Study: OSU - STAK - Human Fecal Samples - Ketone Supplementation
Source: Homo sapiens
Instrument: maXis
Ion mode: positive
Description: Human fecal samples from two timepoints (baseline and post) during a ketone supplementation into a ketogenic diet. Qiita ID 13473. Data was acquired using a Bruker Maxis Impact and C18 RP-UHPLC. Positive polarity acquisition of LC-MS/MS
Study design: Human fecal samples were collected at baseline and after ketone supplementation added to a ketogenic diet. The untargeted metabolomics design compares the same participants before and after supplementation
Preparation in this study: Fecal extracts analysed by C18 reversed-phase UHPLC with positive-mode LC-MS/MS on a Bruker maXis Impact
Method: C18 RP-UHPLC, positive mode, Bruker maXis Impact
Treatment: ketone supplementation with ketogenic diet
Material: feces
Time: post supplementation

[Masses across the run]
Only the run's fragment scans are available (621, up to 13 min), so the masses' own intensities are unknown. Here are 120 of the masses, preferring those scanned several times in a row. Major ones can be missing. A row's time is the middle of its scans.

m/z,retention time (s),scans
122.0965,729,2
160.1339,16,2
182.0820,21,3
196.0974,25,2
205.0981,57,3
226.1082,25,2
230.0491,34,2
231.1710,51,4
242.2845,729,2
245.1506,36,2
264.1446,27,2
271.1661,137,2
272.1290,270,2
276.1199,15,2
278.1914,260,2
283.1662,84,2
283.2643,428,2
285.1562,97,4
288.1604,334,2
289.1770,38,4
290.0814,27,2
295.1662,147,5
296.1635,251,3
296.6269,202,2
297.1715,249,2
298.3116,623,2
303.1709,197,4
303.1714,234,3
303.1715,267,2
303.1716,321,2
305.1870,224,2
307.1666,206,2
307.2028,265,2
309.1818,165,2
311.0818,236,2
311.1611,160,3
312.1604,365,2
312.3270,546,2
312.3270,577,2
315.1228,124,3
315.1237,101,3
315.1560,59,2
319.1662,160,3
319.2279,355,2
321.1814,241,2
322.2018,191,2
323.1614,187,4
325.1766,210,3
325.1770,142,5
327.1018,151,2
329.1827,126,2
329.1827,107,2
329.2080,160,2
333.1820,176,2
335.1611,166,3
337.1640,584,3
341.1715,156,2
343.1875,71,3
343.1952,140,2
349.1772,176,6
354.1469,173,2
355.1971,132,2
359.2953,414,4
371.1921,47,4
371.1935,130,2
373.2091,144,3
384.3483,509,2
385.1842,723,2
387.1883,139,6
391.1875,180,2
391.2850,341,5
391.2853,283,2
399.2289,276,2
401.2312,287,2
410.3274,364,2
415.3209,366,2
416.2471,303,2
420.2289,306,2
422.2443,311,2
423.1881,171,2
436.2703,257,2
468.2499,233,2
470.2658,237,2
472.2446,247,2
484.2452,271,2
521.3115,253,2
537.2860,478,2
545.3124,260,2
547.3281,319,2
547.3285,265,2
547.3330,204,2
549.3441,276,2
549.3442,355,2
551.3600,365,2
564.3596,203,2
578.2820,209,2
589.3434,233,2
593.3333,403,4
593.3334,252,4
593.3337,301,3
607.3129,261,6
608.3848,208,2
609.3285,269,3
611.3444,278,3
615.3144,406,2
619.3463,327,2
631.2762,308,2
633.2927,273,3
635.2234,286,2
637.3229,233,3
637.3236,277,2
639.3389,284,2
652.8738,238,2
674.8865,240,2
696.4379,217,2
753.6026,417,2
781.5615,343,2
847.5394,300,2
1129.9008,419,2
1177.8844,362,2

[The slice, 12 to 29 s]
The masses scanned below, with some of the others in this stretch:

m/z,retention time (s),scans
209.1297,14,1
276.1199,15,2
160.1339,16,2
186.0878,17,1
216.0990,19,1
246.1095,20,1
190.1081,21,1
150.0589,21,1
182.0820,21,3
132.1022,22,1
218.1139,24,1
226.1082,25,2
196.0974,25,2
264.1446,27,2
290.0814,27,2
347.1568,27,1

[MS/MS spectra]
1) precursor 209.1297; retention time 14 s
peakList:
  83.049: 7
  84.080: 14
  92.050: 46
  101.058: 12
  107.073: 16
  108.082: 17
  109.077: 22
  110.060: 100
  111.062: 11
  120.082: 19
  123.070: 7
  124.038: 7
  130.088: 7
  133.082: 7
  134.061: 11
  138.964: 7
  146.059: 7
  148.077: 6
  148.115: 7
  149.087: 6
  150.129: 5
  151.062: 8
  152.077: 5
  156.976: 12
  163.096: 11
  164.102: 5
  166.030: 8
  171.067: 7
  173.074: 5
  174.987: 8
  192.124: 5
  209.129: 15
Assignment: Tentative composition C11H17N2O2+. (p = 0.77).
Peak formulas, by exact mass:
83.049 C5H7O+ (loss of C6H10N2O)
84.080 C5H10N+ (loss of C6H7NO2)
92.050 C6H6N+ (loss of C5H11NO2)
108.082 C7H10N+ (loss of C4H7NO2)
109.077 C6H9N2+ (loss of C5H8O2)
110.060 C6H8NO+ (loss of C5H9NO)
120.082 C8H10N+ (loss of C3H7NO2)
124.038 C6H6NO2+ (loss of C5H11N)
130.088 C6H12NO2+ (loss of C5H5N)
134.061 C8H8NO+ (loss of C3H9NO)
148.077 C9H10NO+ (loss of C2H7NO)
150.129 C10H16N+ (loss of CHNO2)
209.129 C11H17N2O2+ (precursor)

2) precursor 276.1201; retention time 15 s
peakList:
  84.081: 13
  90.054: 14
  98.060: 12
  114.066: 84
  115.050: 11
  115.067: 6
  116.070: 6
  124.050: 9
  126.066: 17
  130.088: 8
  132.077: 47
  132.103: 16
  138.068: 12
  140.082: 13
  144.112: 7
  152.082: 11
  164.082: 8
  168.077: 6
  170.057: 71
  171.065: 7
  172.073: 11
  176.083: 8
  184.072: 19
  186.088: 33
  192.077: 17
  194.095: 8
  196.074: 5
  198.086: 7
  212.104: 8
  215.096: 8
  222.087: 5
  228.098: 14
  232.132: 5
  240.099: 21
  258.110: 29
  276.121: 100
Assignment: Tentative composition C10H18N3O6+. The call may need more than this one scan. (p = 0.62).
Peak formulas, by exact mass:
84.081 C5H10N+ (loss of C5H8N2O6)
90.054 C3H8NO2+ (loss of C7H10N2O4)
98.060 C5H8NO+ (loss of C5H10N2O5)
114.066 C4H8N3O+ (loss of C6H10O5)
115.050 C4H7N2O2+ (loss of C6H11NO4)
124.050 C5H6N3O+ (loss of C5H12O5)
126.066 C5H8N3O+ (loss of C5H10O5)
132.077 C4H10N3O2+ (loss of C6H8O4)
132.103 C6H14NO2+ (loss of C4H4N2O4)
140.082 C6H10N3O+ (loss of C4H8O5)
152.082 C7H10N3O+ (loss of C3H8O5)
164.082 C8H10N3O+
168.077 C7H10N3O2+ (loss of C3H8O4)
170.057 C6H8N3O3+ (loss of C4H10O3)
171.065 C8H11O4+ (loss of C2H7N3O2)
172.073 C6H10N3O3+ (loss of C4H8O3)
176.083 C9H10N3O+
184.072 C7H10N3O3+ (loss of C3H8O3)
186.088 C7H12N3O3+ (loss of C3H6O3)
192.077 C9H10N3O2+
198.086 C8H12N3O3+ (loss of C2H6O3)
212.104 C9H14N3O3+ (loss of CH2O2 + H2O)
222.087 C10H12N3O3+ (loss of 3 H2O)
228.098 C9H14N3O4+ (loss of CH4O2)
232.132 C9H18N3O4+ (loss of CO2)
240.099 C10H14N3O4+ (loss of 2 H2O)
258.110 C10H16N3O5+ (loss of H2O)
276.121 C10H18N3O6+ (precursor)

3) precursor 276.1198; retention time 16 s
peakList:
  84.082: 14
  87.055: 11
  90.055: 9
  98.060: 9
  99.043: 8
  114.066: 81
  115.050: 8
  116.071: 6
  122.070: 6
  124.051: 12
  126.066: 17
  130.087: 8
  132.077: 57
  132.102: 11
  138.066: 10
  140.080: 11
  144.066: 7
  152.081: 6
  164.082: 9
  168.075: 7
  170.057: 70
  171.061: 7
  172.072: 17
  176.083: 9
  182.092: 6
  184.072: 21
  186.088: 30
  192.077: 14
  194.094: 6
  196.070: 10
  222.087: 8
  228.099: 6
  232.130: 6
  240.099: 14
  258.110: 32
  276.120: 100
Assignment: Tentative composition C10H18N3O6+. The call may need more than this one scan. (p = 0.54).
Peak formulas, by exact mass:
84.082 C5H10N+ (loss of C5H8N2O6)
87.055 C3H7N2O+ (loss of C7H11NO5)
90.055 C3H8NO2+ (loss of C7H10N2O4)
98.060 C5H8NO+ (loss of C5H10N2O5)
99.043 C5H7O2+ (loss of C5H11N3O4)
114.066 C4H8N3O+ (loss of C6H10O5)
115.050 C4H7N2O2+ (loss of C6H11NO4)
124.051 C5H6N3O+ (loss of C5H12O5)
126.066 C5H8N3O+ (loss of C5H10O5)
130.087 C6H12NO2+ (loss of C4H6N2O4)
132.077 C4H10N3O2+ (loss of C6H8O4)
132.102 C6H14NO2+ (loss of C4H4N2O4)
138.066 C6H8N3O+ (loss of C4H10O5)
144.066 C6H10NO3+ (loss of C4H8N2O3)
152.081 C7H10N3O+ (loss of C3H8O5)
164.082 C8H10N3O+
170.057 C6H8N3O3+ (loss of C4H10O3)
172.072 C6H10N3O3+ (loss of C4H8O3)
176.083 C9H10N3O+
182.092 C8H12N3O2+ (loss of C2H6O4)
186.088 C7H12N3O3+ (loss of C3H6O3)
192.077 C9H10N3O2+
194.094 C9H12N3O2+
222.087 C10H12N3O3+ (loss of 3 H2O)
228.099 C9H14N3O4+ (loss of CH4O2)
232.130 C9H18N3O4+ (loss of CO2)
240.099 C10H14N3O4+ (loss of 2 H2O)
258.110 C10H16N3O5+ (loss of H2O)
276.120 C10H18N3O6+ (precursor)

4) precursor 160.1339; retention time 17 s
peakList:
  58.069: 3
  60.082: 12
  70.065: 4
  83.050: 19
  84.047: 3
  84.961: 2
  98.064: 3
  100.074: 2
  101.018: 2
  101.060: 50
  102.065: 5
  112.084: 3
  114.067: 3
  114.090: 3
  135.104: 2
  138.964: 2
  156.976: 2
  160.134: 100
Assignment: Ion formula C8H18NO2+; adduct and structure open. A better scan would help confirm this. (p = 0.96).
Possible structures for C8H18NO2 [M]+ (probability):
(2-hydroxy-4-oxopentyl)-trimethylazanium, CC(=O)CC(O)C[N+](C)(C)C, p=21%
something else, p=79%
Peak formulas, by exact mass:
60.082 C3H10N+ (loss of C5H8O2)
70.065 C4H8N+ (loss of C4H10O2)
83.050 C5H7O+
101.060 C5H9O2+ (loss of C3H9N)
160.134 C8H18NO2+ (precursor)

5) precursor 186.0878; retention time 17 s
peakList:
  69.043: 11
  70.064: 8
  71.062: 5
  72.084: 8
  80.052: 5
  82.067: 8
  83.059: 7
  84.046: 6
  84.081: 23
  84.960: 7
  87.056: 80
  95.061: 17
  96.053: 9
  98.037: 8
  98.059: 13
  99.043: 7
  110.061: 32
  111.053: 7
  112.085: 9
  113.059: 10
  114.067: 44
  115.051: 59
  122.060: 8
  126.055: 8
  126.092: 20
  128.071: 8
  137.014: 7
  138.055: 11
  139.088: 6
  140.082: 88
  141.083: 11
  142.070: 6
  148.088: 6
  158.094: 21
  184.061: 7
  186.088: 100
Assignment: Ion formula C7H12N3O3+; adduct and structure open. (p = 0.94).
Peak formulas, by exact mass:
70.064 C4H8N+ (loss of C3H4N2O3)
71.062 C3H7N2+ (loss of C4H5NO3)
82.067 C5H8N+ (loss of C2H4N2O3)
84.081 C5H10N+ (loss of C2H2N2O3)
87.056 C3H7N2O+ (loss of C4H5NO2)
95.061 C5H7N2+ (loss of C2H5NO3)
98.059 C5H8NO+ (loss of C2H4N2O2)
99.043 C5H7O2+ (loss of C2H5N3O)
110.061 C6H8NO+ (loss of CH4N2O2)
114.067 C4H8N3O+ (loss of C3H4O2)
115.051 C4H7N2O2+ (loss of C3H5NO)
126.055 C6H8NO2+ (loss of CH4N2O)
128.071 C6H10NO2+ (loss of CH2N2O)
140.082 C6H10N3O+ (loss of CH2O2)
186.088 C7H12N3O3+ (precursor)

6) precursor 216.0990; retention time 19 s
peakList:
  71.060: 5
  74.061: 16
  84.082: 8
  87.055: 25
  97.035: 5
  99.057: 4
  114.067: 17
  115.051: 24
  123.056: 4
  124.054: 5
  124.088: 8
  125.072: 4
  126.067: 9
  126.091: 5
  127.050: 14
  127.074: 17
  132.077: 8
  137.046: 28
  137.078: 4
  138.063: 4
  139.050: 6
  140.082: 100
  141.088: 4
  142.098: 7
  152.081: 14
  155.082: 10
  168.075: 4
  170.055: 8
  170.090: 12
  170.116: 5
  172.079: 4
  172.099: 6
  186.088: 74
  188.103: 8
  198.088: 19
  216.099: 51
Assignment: Tentative composition C8H14N3O4+. The call may need more than this one scan. (p = 0.77).
Peak formulas, by exact mass:
71.060 C3H7N2+ (loss of C5H7NO4)
74.061 C3H8NO+ (loss of C5H6N2O3)
87.055 C3H7N2O+ (loss of C5H7NO3)
114.067 C4H8N3O+ (loss of C4H6O3)
115.051 C4H7N2O2+ (loss of C4H7NO2)
123.056 C6H7N2O+ (loss of C2H7NO3)
124.088 C6H10N3+ (loss of C2H4O4)
125.072 C6H9N2O+ (loss of C2H5NO3)
126.067 C5H8N3O+ (loss of C3H6O3)
126.091 C7H12NO+ (loss of CH2N2O3)
127.050 C5H7N2O2+ (loss of C3H7NO2)
132.077 C4H10N3O2+ (loss of C4H4O2)
140.082 C6H10N3O+ (loss of C2H4O3)
142.098 C6H12N3O+ (loss of C2H2O3)
155.082 C7H11N2O2+ (loss of CH3NO2)
186.088 C7H12N3O3+ (loss of CH2O)
188.103 C7H14N3O3+ (loss of CO)
198.088 C8H12N3O3+ (loss of H2O)
216.099 C8H14N3O4+ (precursor)

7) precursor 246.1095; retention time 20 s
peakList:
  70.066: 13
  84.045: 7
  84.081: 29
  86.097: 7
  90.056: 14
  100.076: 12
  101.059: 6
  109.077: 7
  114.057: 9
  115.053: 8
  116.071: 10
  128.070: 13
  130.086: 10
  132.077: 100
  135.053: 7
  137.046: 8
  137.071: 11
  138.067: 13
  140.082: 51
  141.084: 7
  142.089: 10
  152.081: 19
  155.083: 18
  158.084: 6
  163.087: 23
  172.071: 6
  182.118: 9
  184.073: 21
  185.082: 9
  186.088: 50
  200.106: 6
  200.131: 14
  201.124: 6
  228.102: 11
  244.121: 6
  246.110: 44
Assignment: Ion formula C9H16N3O5+; adduct and structure open. (p = 0.97).
Peak formulas, by exact mass:
70.066 C4H8N+ (loss of C5H8N2O5)
84.045 C4H6NO+ (loss of C5H10N2O4)
84.081 C5H10N+ (loss of C4H6N2O5)
86.097 C5H12N+ (loss of C4H4N2O5)
90.056 C3H8NO2+ (loss of C6H8N2O3)
100.076 C5H10NO+ (loss of C4H6N2O4)
109.077 C6H9N2+ (loss of C3H7NO5)
114.057 C5H8NO2+ (loss of C4H8N2O3)
116.071 C5H10NO2+ (loss of C4H6N2O3)
128.070 C6H10NO2+ (loss of C3H6N2O3)
130.086 C6H12NO2+ (loss of C3H4N2O3)
132.077 C4H10N3O2+ (loss of C5H6O3)
137.046 C4H9O5+ (loss of C5H7N3)
137.071 C7H9N2O+ (loss of C2H7NO4)
138.067 C6H8N3O+ (loss of C3H8O4)
140.082 C6H10N3O+ (loss of C3H6O4)
152.081 C7H10N3O+ (loss of C2H6O4)
172.071 C6H10N3O3+ (loss of C3H6O2)
186.088 C7H12N3O3+ (loss of C2H4O2)
246.110 C9H16N3O5+ (precursor)

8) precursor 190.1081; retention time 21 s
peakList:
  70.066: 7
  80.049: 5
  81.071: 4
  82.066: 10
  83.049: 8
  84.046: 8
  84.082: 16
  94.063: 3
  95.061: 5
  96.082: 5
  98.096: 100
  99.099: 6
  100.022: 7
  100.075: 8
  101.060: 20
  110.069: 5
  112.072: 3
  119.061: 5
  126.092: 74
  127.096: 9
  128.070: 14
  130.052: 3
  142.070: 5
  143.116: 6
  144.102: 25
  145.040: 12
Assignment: Ion formula C8H16NO4+; adduct and structure open. (p = 1.00). Likely class: Carboxylic acids and derivatives.
Peak formulas, by exact mass:
70.066 C4H8N+ (loss of C4H8O4)
80.049 C5H6N+
81.071 C6H9+ (loss of C2H7NO4)
82.066 C5H8N+ (loss of C3H8O4)
83.049 C5H7O+ (loss of C3H9NO3)
84.046 C4H6NO+ (loss of C4H10O3)
84.082 C5H10N+ (loss of C3H6O4)
96.082 C6H10N+ (loss of C2H6O4)
98.096 C6H12N+ (loss of C2H4O4)
100.075 C5H10NO+ (loss of C3H6O3)
101.060 C5H9O2+ (loss of C3H7NO2)
126.092 C7H12NO+ (loss of CH2O2 + H2O)
128.070 C6H10NO2+ (loss of C2H6O2)
144.102 C7H14NO2+ (loss of CH2O2)

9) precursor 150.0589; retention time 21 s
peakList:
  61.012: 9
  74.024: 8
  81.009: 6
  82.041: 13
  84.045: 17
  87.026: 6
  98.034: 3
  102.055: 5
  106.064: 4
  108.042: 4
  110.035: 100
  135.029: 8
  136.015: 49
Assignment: Tentative composition C5H12NO2S+. Some main peaks are unassigned, so the spectrum may be mixed.

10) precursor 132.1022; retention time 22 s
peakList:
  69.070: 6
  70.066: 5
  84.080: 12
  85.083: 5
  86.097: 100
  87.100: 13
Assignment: Tentatively Leucine, CC(C)CC(N)C(=O)O or a related isomer (C6H13NO2, [M+H]+). (p = 0.59). Likely class: Carboxylic acids and derivatives.
Peak formulas, by exact mass:
69.070 C5H9+ (loss of CH5NO2)
70.066 C4H8N+ (loss of C2H6O2)
84.080 C5H10N+ (loss of CH4O2)
86.097 C5H12N+ (loss of CH2O2)

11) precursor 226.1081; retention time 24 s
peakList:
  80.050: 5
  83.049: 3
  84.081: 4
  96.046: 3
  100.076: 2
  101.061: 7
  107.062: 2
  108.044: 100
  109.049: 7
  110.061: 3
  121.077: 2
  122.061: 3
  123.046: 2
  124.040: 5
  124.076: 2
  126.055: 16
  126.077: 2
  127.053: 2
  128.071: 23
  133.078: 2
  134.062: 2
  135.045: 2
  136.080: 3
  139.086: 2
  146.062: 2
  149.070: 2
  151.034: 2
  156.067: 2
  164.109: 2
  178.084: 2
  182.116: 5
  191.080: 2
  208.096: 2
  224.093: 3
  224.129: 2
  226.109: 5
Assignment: C11H16NO4+; most likely C11H15NO4 as [M+H]+. No structure assigned. (p = 0.81).
Peak formulas, by exact mass:
80.050 C5H6N+ (loss of C6H10O4)
101.061 C5H9O2+ (loss of C6H7NO2)
108.044 C6H6NO+ (loss of C5H10O3)
124.040 C6H6NO2+ (loss of C5H10O2)
126.055 C6H8NO2+ (loss of C5H8O2)
128.071 C6H10NO2+ (loss of C5H6O2)
226.109 C11H16NO4+ (precursor)

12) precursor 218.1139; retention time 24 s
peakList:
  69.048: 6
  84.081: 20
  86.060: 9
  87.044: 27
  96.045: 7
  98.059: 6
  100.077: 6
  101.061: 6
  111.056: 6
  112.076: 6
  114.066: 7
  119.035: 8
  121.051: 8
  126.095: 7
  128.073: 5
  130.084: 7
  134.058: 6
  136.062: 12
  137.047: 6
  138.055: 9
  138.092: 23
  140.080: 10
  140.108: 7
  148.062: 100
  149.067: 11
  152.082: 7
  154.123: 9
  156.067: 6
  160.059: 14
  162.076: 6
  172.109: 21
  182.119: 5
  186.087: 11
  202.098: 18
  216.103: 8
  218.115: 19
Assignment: Tentative formulas, best first: C8H16N3O4+ 0.67. If right, neutral C8H15N3O4, [M+H]+. Assuming C8H16N3O4+: assigned ions: 186.087 C7H12N3O3+, 172.109 C7H14N3O2+, 162.076 C6H12NO4+, 152.082 C7H10N3O+, 148.062 C5H10NO4+, 138.055 C7H8NO2+, 136.062 C4H10NO4+, 121.051 C4H9O4+, 114.066 C4H8N3O+, 112.076 C6H10NO+, 111.056 C5H7N2O+, 101.061 C5H9O2+, 100.077 C5H10NO+, 98.059 C5H8NO+, 96.045 C5H6NO+, 87.044 C4H7O2+, 86.060 C4H8NO+, 84.081 C5H10N+. Neutral losses: CH4O to 186.087, CH2O2 to 172.109.

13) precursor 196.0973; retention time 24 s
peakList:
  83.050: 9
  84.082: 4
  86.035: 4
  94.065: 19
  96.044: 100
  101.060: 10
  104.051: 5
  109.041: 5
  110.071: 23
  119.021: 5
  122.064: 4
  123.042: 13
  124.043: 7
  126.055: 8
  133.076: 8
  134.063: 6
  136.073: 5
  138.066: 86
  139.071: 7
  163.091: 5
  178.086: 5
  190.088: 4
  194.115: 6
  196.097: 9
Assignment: C10H14NO3+; most likely C10H13NO3 as [M+H]+. No structure assigned. A better scan would help confirm this. (p = 0.85).
Peak formulas, by exact mass:
83.050 C5H7O+ (loss of C5H7NO2)
84.082 C5H10N+ (loss of C5H4O3)
94.065 C6H8N+ (loss of C4H6O3)
96.044 C5H6NO+ (loss of C5H8O2)
101.060 C5H9O2+ (loss of C5H5NO)
126.055 C6H8NO2+ (loss of C4H6O)
178.086 C10H12NO2+ (loss of H2O)
196.097 C10H14NO3+ (precursor)

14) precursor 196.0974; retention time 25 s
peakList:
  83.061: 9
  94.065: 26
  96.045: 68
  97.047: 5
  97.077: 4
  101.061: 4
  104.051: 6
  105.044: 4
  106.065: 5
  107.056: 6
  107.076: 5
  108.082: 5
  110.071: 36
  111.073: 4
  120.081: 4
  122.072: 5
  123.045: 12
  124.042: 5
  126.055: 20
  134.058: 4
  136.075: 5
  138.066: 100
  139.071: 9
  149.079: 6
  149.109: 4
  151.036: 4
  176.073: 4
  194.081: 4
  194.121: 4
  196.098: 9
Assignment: Ion formula C10H14NO3+; adduct and structure open. A better scan would help confirm this.

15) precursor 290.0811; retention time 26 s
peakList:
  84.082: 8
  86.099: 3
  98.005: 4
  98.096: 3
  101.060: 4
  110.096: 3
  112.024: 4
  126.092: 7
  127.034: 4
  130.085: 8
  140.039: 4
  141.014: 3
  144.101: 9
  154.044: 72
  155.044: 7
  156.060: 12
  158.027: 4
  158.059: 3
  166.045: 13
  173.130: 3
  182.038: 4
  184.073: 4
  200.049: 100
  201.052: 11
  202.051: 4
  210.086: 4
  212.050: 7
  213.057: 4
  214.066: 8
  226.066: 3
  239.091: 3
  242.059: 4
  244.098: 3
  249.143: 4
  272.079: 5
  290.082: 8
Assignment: Tentative formulas, best first: C10H16N3O5S+ 0.23. Small ions: 84.082 C5H10N+.

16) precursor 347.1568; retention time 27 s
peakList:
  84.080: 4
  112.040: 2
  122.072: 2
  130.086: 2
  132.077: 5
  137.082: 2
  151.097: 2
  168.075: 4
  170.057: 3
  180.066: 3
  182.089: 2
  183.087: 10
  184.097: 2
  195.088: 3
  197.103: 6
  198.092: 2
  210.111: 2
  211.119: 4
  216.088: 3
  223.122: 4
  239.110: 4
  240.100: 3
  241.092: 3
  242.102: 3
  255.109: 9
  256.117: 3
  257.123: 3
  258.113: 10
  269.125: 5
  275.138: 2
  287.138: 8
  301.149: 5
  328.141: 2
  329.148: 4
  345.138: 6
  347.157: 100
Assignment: Tentative formulas, best first: C13H23N4O7+ 0.25. Neutral losses: CH2O2 to 301.149. Small ions: 112.040 C5H6NO2+, 84.080 C5H10N+.

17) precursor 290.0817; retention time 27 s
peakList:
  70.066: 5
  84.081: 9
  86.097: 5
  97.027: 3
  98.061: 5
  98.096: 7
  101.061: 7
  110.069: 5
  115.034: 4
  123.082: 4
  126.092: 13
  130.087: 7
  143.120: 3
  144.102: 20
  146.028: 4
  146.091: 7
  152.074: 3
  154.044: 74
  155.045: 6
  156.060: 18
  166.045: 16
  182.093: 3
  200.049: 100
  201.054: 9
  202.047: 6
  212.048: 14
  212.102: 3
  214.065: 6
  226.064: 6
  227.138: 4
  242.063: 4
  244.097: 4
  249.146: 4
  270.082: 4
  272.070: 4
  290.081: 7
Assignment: Tentative formulas, best first: C10H16N3O5S+ 0.52. If right, neutral C10H15N3O5S, [M+H]+. Assuming C10H16N3O5S+: assigned product ions: 272.070 C10H14N3O4S+, 226.064 C9H12N3O2S+, 214.065 C8H12N3O2S+, 212.048 C8H10N3O2S+, 202.047 C6H8N3O5+, 200.049 C7H10N3O2S+, 166.045 C7H8N3S+, 156.060 C6H10N3S+, 154.044 C6H8N3S+, 144.102 C7H14NO2+, 130.087 C6H12NO2+, 126.092 C7H12NO+, 123.082 C8H11O+, 101.061 C5H9O2+, 98.096 C6H12N+, 98.061 C5H8NO+, 86.097 C5H12N+, 84.081 C5H10N+, 70.066 C4H8N+.

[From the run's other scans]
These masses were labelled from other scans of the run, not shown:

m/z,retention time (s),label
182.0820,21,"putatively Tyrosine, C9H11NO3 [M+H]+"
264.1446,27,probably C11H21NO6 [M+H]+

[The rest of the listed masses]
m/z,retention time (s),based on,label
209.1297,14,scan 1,tentatively C11H17N2O2+
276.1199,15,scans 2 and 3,tentatively C10H18N3O6+
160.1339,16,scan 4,probably C8H18NO2+
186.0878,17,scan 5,C7H12N3O3+
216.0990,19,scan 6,tentatively C8H14N3O4+
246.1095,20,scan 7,C9H16N3O5+
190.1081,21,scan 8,C8H16NO4+
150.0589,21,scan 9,tentatively C5H12NO2S+ (the spectrum may be mixed)
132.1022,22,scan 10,"tentatively Leucine or an isomer, C6H13NO2 [M+H]+"
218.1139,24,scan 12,unknown
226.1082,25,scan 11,probably C11H15NO4 [M+H]+
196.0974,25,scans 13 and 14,probably C10H13NO3 [M+H]+
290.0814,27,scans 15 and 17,unknown
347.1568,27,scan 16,unknown